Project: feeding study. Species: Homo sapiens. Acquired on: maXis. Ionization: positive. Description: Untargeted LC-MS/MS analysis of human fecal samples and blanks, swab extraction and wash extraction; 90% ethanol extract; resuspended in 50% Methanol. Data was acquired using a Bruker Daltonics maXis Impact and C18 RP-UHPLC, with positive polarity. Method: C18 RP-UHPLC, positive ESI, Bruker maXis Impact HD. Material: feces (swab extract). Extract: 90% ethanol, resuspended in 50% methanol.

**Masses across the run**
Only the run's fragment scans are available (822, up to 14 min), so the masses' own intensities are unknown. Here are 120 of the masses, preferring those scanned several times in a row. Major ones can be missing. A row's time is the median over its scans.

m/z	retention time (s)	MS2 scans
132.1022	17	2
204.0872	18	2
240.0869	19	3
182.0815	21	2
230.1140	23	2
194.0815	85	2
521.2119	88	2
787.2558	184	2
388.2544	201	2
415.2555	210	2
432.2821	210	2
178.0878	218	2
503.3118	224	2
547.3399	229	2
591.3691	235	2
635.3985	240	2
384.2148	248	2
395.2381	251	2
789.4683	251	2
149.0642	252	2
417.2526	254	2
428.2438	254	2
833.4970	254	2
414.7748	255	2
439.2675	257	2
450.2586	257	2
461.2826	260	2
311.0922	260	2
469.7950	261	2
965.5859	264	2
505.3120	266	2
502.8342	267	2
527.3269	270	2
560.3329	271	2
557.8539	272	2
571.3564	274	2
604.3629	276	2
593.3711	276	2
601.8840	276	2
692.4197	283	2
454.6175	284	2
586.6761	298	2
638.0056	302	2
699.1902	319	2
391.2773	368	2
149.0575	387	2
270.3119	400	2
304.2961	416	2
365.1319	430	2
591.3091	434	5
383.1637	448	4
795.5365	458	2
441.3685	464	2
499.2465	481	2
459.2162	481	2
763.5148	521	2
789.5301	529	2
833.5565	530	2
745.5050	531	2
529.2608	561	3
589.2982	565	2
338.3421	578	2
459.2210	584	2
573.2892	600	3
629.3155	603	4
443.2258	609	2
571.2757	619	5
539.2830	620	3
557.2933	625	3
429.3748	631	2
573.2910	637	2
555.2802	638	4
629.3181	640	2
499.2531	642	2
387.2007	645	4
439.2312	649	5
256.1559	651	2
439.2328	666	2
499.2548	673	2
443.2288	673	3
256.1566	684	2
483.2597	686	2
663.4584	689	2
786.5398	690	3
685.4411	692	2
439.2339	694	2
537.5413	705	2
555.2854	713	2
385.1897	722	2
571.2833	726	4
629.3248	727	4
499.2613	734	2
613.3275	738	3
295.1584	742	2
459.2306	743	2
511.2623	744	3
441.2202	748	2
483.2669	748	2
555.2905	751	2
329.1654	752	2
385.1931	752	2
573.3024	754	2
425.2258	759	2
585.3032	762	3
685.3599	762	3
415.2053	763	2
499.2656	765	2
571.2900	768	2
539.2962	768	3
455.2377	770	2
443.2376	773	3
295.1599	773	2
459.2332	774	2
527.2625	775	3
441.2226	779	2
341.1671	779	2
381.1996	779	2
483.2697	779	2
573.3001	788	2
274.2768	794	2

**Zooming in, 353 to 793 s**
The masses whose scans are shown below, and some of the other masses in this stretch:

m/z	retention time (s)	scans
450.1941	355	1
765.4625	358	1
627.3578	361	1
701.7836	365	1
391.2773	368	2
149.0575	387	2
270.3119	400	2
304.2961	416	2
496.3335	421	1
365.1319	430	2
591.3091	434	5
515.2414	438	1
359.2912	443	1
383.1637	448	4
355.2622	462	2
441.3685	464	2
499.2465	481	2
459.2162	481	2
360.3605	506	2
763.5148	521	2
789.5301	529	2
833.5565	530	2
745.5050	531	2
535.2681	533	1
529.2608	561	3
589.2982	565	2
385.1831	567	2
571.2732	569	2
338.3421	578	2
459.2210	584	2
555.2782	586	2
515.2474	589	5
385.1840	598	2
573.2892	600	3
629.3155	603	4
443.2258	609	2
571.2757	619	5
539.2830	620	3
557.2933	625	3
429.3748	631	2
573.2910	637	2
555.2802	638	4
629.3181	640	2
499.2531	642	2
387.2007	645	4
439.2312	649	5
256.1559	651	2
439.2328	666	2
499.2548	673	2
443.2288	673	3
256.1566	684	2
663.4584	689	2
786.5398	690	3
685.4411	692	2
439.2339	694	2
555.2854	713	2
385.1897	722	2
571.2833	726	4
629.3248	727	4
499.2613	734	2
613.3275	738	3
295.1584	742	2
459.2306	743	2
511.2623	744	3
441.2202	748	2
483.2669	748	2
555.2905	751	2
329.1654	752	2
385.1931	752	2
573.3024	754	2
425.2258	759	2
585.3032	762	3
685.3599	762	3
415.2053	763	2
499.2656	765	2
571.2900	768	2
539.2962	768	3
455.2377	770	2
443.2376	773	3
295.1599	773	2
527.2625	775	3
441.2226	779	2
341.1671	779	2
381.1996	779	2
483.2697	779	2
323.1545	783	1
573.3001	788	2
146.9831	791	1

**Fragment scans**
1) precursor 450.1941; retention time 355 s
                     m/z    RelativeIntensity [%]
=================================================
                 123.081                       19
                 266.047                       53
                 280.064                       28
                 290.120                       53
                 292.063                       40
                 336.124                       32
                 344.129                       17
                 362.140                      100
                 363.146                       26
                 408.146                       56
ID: Ion formula probably C23H32NO6S+. Estimated probability 0.75.
Assigned peaks:
  408.146: C20H26NO6S+
  362.140: C19H24NO4S+
  292.063: C14H14NO4S+
  290.120: C16H20NO2S+
  280.064: C13H14NO4S+
  266.047: C12H12NO4S+
  123.081: C8H11O+

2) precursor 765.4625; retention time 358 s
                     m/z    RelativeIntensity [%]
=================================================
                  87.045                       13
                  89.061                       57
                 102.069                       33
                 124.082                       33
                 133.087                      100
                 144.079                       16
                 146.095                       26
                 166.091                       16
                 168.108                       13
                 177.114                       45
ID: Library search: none. Formula: undetermined. Low-mass fragments fit 89.061 C4H9O2+, 87.045 C4H7O2+. Commonly read as 89.061 (polyethylene glycol unit), though other structures fit.

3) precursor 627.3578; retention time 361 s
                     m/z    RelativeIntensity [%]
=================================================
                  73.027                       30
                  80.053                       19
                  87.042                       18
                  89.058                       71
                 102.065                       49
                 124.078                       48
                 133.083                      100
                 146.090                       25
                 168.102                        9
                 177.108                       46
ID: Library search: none. Formula: undetermined. Low-mass fragments fit 124.078 C7H10NO+, 73.027 C3H5O2+.

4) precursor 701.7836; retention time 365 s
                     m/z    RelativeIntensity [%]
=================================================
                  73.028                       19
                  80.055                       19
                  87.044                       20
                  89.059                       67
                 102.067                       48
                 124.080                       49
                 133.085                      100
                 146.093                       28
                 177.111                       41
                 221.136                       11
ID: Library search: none. Formula: undetermined. Low-mass fragments fit 89.059 C4H9O2+, 87.044 C4H7O2+, 73.028 C3H5O2+. Commonly read as 89.059 (polyethylene glycol unit), though other structures fit.

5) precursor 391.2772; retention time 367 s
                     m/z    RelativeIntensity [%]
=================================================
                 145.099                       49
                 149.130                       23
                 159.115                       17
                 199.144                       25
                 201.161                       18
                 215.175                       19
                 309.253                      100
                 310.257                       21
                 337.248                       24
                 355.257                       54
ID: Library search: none. Candidate ion formulas, none certain: C19H39N2O6+, score 0.15. Neutral losses: 2 H2O to 355.257, 3 H2O to 337.248.

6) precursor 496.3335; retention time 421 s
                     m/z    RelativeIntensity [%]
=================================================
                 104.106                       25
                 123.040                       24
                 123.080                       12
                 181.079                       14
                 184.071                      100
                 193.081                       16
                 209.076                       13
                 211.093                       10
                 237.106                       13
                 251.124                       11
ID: The ion is C24H51NO7P+.

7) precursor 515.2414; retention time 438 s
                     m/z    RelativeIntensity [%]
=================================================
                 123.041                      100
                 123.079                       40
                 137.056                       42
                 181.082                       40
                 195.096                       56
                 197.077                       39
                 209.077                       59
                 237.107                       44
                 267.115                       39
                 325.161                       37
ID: Ion formula probably C21H35N6O9+. This spectrum alone may not be enough to confirm it. Estimated probability 0.71.

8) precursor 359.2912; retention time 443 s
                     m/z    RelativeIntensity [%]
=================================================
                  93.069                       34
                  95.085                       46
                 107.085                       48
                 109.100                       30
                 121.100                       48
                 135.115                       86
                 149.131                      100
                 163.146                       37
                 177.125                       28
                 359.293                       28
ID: Ion formula probably C24H39O2+. This ion alone may not settle the call. Estimated probability 0.85.
Assigned peaks:
  359.293: C24H39O2+ precursor
  135.115: C10H15+
  121.100: C9H13+
  109.100: C8H13+
  107.085: C8H11+
  95.085: C7H11+
  93.069: C7H9+

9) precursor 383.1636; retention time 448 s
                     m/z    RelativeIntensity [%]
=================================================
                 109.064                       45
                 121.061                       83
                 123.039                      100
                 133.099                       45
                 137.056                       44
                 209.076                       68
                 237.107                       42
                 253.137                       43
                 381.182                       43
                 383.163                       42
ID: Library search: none. Formula: undetermined. Neutral losses: C6H10O4 to 237.107.

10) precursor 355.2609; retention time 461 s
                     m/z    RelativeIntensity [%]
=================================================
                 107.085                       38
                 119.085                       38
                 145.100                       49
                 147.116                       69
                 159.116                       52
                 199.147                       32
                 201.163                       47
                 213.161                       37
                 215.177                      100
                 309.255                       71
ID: The ion is C24H35O2+. Estimated probability 1.00. Likely class: Steroids and steroid derivatives.
Assigned peaks:
  201.163: C15H21+
  199.147: C15H19+
  159.116: C12H15+
  147.116: C11H15+
  119.085: C9H11+
  107.085: C8H11+

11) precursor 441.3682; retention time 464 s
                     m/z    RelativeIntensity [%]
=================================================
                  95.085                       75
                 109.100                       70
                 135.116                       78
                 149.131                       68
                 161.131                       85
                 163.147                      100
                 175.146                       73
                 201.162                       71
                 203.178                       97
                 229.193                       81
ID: The ion is C30H49O2+. Estimated probability 1.00. Likely class: Prenol lipids.
Assigned peaks:
  161.131: C12H17+
  135.116: C10H15+
  109.100: C8H13+
  95.085: C7H11+

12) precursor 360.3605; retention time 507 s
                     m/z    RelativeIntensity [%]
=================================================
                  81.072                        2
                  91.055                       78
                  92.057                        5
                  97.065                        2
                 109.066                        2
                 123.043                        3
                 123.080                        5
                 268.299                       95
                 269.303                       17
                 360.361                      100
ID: Cetalkonium, CCCCCCCCCCCCCCCC[N+](C)(C)Cc1ccccc1 or a close isomer (C25H46N, [M]+). Estimated probability 0.96. Likely class: Benzene and substituted derivatives.
Assigned peaks:
  360.361: C25H46N+ precursor
  268.299: C18H38N+
  91.055: C7H7+

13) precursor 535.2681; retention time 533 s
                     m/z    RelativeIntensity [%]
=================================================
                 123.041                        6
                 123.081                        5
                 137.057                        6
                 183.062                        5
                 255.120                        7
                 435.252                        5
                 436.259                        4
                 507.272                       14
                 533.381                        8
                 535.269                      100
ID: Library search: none. Formula: undetermined. Neutral losses: CO to 507.272.

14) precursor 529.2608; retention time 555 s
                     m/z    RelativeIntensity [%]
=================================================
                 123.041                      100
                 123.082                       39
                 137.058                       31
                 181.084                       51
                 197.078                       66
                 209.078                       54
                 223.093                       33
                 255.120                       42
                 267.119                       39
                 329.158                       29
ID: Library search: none. Candidate ion formulas, none certain: C24H42NaO11+, score 0.09.

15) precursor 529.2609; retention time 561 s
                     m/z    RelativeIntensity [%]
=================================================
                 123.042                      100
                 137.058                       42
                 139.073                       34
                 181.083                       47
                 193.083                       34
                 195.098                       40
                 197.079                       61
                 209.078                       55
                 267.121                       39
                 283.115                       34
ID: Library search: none. Candidate ion formulas, none certain: C24H42NaO11+, score 0.11.

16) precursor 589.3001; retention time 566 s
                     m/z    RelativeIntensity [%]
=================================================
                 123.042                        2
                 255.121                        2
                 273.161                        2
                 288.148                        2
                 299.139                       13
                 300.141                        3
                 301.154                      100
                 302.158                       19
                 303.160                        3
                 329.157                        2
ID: Likely formula C33H40N4O6 ([M+H]+, ion C33H41N4O6+). Estimated probability 0.78. Likely class: Tetrapyrroles and derivatives.
Chance of each structure for C33H40N4O6 [M+H]+:
  CCC1=C(C)C(=Cc2[nH]c(Cc3[nH]c(C=C4NC(=O)C(CC)=C4C)c(C)c3CCC(=O)O)c(CCC(=O)O)c2C)NC1=O (0.25)
  CCC1=C(C)C(=Cc2[nH]c(Cc3[nH]c(C=C4NC(=O)C(C)=C4CC)c(C)c3CCC(=O)O)c(CCC(=O)O)c2C)NC1=O (0.20)
  CCC1=C(C)C(=O)N=C1Cc1[nH]c(Cc2[nH]c(CC3=NC(=O)C(C)=C3CC)c(C)c2CCC(=O)O)c(CCC(=O)O)c1C (0.06)
  CCC1=C(C)C(=O)NC1=Cc1[nH]c(Cc2[nH]c(CC3=NC(=O)C(C)=C3CC)c(CCC(=O)O)c2C)c(C)c1CCC(=O)O (0.04)
  not listed (0.45)

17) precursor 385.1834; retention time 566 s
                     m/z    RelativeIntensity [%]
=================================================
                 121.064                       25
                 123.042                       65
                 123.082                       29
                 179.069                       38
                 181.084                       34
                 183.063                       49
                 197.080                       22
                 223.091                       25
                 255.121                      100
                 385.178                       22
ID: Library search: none. Formula: undetermined. Low-mass fragments fit 123.082 C8H11O+.

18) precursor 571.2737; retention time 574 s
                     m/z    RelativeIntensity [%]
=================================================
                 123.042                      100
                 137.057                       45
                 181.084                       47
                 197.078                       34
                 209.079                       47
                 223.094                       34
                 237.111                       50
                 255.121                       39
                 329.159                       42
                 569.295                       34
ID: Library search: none. Candidate ion formulas, none certain: C26H44NaO12+, score 0.09.

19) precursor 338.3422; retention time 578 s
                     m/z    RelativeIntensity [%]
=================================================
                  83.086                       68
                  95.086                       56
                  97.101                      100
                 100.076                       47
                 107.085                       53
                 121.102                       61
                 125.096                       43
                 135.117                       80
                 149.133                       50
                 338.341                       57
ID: [M+H]+ of FA 22:1 amide, C22H43NO; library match, given at the level the spectrum supports. Compound class: fatty acid amide.
Assigned peaks:
  338.341: C22H44NO+ precursor
  149.133: C11H17+
  135.117: C10H15+
  125.096: C8H13O+
  121.102: C9H13+
  107.085: C8H11+
  100.076: C5H10NO+
  97.101: C7H13+
  95.086: C7H11+
  83.086: C6H11+

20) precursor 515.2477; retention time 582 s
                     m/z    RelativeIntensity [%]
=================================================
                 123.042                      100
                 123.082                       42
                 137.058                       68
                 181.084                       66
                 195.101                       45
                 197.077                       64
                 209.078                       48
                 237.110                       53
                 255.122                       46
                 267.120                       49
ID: Ion formula probably C21H35N6O9+. This spectrum alone may not be enough to confirm it. Estimated probability 0.54.
Assigned peaks:
  123.082: C8H11O+

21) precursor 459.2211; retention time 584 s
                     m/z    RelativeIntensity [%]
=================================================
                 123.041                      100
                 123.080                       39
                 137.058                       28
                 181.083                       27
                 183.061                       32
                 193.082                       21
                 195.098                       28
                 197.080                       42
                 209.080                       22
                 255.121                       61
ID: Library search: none. Candidate ion formulas, none certain: C20H36NaO10+, score 0.09.

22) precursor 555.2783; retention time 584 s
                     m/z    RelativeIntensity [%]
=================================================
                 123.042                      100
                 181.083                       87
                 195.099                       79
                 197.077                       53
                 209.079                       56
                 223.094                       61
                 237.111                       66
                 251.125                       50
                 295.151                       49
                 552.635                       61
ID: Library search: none. Candidate ion formulas, none certain: C26H44NaO11+, score 0.09.

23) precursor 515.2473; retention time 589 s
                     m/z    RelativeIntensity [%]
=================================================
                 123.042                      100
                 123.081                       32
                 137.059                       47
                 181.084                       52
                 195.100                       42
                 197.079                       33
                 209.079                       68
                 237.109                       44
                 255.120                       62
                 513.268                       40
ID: Ion formula probably C21H35N6O9+. This spectrum alone may not be enough to confirm it. Estimated probability 0.55.
Assigned peaks:
  123.081: C8H11O+

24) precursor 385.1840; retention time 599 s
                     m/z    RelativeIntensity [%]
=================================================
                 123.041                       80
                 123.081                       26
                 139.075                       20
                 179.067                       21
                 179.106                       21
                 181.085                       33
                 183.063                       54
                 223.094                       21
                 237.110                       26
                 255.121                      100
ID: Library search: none. Formula: undetermined.

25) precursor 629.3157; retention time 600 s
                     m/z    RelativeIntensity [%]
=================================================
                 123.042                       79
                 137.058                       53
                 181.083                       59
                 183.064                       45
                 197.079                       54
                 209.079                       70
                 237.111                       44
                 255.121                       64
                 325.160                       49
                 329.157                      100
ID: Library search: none. Candidate ion formulas, none certain: C29H50NaO13+, score 0.11.

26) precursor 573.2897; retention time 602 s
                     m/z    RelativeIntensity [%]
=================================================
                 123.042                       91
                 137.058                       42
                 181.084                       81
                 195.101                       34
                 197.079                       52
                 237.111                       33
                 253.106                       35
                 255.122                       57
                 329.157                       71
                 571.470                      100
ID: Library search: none. Formula: undetermined.

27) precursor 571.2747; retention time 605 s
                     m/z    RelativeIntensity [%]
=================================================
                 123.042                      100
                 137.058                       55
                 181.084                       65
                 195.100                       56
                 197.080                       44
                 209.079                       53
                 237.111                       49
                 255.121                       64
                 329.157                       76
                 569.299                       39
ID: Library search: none. Formula: undetermined.

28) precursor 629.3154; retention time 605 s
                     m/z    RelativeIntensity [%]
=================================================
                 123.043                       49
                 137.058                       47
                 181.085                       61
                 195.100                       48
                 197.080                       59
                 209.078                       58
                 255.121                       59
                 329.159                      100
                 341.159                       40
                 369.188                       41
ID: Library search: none. Candidate ion formulas, none certain: C29H50NaO13+, score 0.11.

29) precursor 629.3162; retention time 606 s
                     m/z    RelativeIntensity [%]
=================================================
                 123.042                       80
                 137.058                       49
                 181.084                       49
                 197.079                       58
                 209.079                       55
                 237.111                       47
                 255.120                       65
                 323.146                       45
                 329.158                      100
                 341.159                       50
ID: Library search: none. Candidate ion formulas, none certain: C29H50NaO13+, score 0.10.

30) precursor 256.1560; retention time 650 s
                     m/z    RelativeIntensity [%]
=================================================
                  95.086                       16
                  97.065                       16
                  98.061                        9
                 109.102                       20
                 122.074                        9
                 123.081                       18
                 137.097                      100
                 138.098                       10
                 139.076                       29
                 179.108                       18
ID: The ion is C13H22NO4+. Estimated probability 0.97.
Assigned peaks:
  179.108: C11H15O2+
  139.076: C8H11O2+
  137.097: C9H13O+
  123.081: C8H11O+
  109.102: C8H13+
  98.061: C5H8NO+
  97.065: C6H9O+
  95.086: C7H11+

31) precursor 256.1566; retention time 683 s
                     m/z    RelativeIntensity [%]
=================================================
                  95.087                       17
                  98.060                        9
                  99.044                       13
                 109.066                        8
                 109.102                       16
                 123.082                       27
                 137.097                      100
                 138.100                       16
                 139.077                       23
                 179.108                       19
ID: The ion is C13H22NO4+. Estimated probability 0.97.
Assigned peaks:
  179.108: C11H15O2+
  139.077: C8H11O2+
  137.097: C9H13O+
  123.082: C8H11O+
  109.102: C8H13+
  109.066: C7H9O+
  99.044: C5H7O2+
  98.060: C5H8NO+
  95.087: C7H11+

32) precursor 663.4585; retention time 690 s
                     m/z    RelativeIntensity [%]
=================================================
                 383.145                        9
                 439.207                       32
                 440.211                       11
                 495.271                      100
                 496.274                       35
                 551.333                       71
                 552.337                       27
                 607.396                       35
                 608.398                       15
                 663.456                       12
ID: C42H63O4P, seen as [M+H]+. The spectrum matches Tris(2,4-di-tert-butylphenyl)phosphate, CC(C)(C)c1ccc(OP(=O)(Oc2ccc(C(C)(C)C)cc2C(C)(C)C)Oc2ccc(C(C)(C)C)cc2C(C)(C)C)c(C(C)(C)C)c1 (MSI level 2). Stereochemistry is not determined. (Organic acids and derivatives / Organic phosphoric acids and derivatives).
Assigned peaks:
  663.456: C42H64O4P+ precursor
  607.396: C38H56O4P+
  551.333: C34H48O4P+
  495.271: C30H40O4P+
  439.207: C26H32O4P+
  383.145: C22H24O4P+

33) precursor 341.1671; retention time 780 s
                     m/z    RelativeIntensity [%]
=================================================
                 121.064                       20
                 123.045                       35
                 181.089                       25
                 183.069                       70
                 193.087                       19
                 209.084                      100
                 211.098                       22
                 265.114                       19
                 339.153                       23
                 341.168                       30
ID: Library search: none. Formula: undetermined.

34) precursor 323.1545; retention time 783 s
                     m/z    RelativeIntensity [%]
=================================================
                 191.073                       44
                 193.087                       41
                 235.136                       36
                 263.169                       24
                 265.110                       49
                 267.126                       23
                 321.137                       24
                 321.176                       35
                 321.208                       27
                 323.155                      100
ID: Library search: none. Formula: undetermined.

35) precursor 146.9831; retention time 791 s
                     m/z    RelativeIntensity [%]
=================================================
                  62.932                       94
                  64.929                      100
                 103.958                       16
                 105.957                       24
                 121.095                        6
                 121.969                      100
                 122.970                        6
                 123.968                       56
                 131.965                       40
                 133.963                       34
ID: Reads as inorganic or metal-containing ion. Estimated probability 0.80.

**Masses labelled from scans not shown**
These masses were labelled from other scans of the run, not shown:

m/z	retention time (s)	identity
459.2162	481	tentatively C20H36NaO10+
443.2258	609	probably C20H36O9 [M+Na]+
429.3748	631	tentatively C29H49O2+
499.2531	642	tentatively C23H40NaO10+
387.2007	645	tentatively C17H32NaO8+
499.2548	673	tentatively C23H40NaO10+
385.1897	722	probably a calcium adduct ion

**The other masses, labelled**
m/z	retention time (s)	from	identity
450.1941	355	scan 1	tentatively C23H32NO6S+
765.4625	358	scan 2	unknown
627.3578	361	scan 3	unknown
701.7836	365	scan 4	unknown
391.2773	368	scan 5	unknown
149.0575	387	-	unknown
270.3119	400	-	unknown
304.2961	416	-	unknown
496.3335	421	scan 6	probably C24H51NO7P+
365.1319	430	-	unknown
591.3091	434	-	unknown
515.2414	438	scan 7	tentatively C21H35N6O9+
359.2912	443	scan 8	tentatively C24H39O2+
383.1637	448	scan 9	unknown
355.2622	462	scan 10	C24H35O2+
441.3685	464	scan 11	C30H49O2+
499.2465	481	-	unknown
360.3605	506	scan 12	Cetalkonium or an isomer, C25H46N [M]+, usually a lab contaminant
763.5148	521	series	likely an ethoxylated polymer, in a series with steps of C2H4O
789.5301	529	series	likely an ethoxylated polymer, in a series with steps of C2H4O
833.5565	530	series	likely an ethoxylated polymer, in a series with steps of C2H4O
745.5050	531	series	likely an ethoxylated polymer, in a series with steps of C2H4O
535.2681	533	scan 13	unknown
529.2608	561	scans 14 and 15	unknown
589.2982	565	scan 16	probably C33H40N4O6 [M+H]+
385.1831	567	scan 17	unknown
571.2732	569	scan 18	unknown
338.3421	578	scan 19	putatively FA 22:1 amide, C22H43NO [M+H]+, usually a lab contaminant
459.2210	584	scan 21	unknown
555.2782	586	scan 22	unknown
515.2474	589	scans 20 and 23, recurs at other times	tentatively C21H35N6O9+ (perhaps background, or a peak's tail)
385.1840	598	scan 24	unknown
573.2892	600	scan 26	unknown
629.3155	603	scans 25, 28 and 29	unknown
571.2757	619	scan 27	unknown
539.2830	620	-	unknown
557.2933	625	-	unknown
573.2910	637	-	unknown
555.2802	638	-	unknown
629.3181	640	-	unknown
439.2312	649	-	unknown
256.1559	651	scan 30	C13H22NO4+
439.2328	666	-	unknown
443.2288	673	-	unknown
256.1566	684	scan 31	C13H22NO4+
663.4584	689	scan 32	putatively Tris(2,4-di-tert-butylphenyl)phosphate, C42H63O4P [M+H]+, usually a lab contaminant
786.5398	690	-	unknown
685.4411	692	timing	probably [M+Na]+ of the molecule that gives 663.4584 (putatively Tris(2,4-di-tert-butylphenyl)phosphate), usually a lab contaminant
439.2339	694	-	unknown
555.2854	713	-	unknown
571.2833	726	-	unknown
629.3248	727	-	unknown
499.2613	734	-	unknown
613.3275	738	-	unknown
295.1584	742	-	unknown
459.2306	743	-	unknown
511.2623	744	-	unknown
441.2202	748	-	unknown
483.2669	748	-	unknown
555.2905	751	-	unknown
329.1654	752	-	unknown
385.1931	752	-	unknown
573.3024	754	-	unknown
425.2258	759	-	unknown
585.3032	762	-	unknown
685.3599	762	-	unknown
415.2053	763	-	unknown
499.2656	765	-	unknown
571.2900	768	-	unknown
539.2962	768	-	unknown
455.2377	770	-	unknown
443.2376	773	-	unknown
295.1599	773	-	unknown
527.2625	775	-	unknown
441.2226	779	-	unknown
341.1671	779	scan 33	unknown
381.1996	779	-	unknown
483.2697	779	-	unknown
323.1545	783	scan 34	unknown
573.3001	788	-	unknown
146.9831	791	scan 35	probably an inorganic or metal-containing ion

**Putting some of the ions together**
- At 689 s, 2 masses probably come from one molecule, putatively Tris(2,4-di-tert-butylphenyl)phosphate (C42H63O4P), usually a lab contaminant: 663.4584 [M+H]+ and 685.4411 [M+Na]+.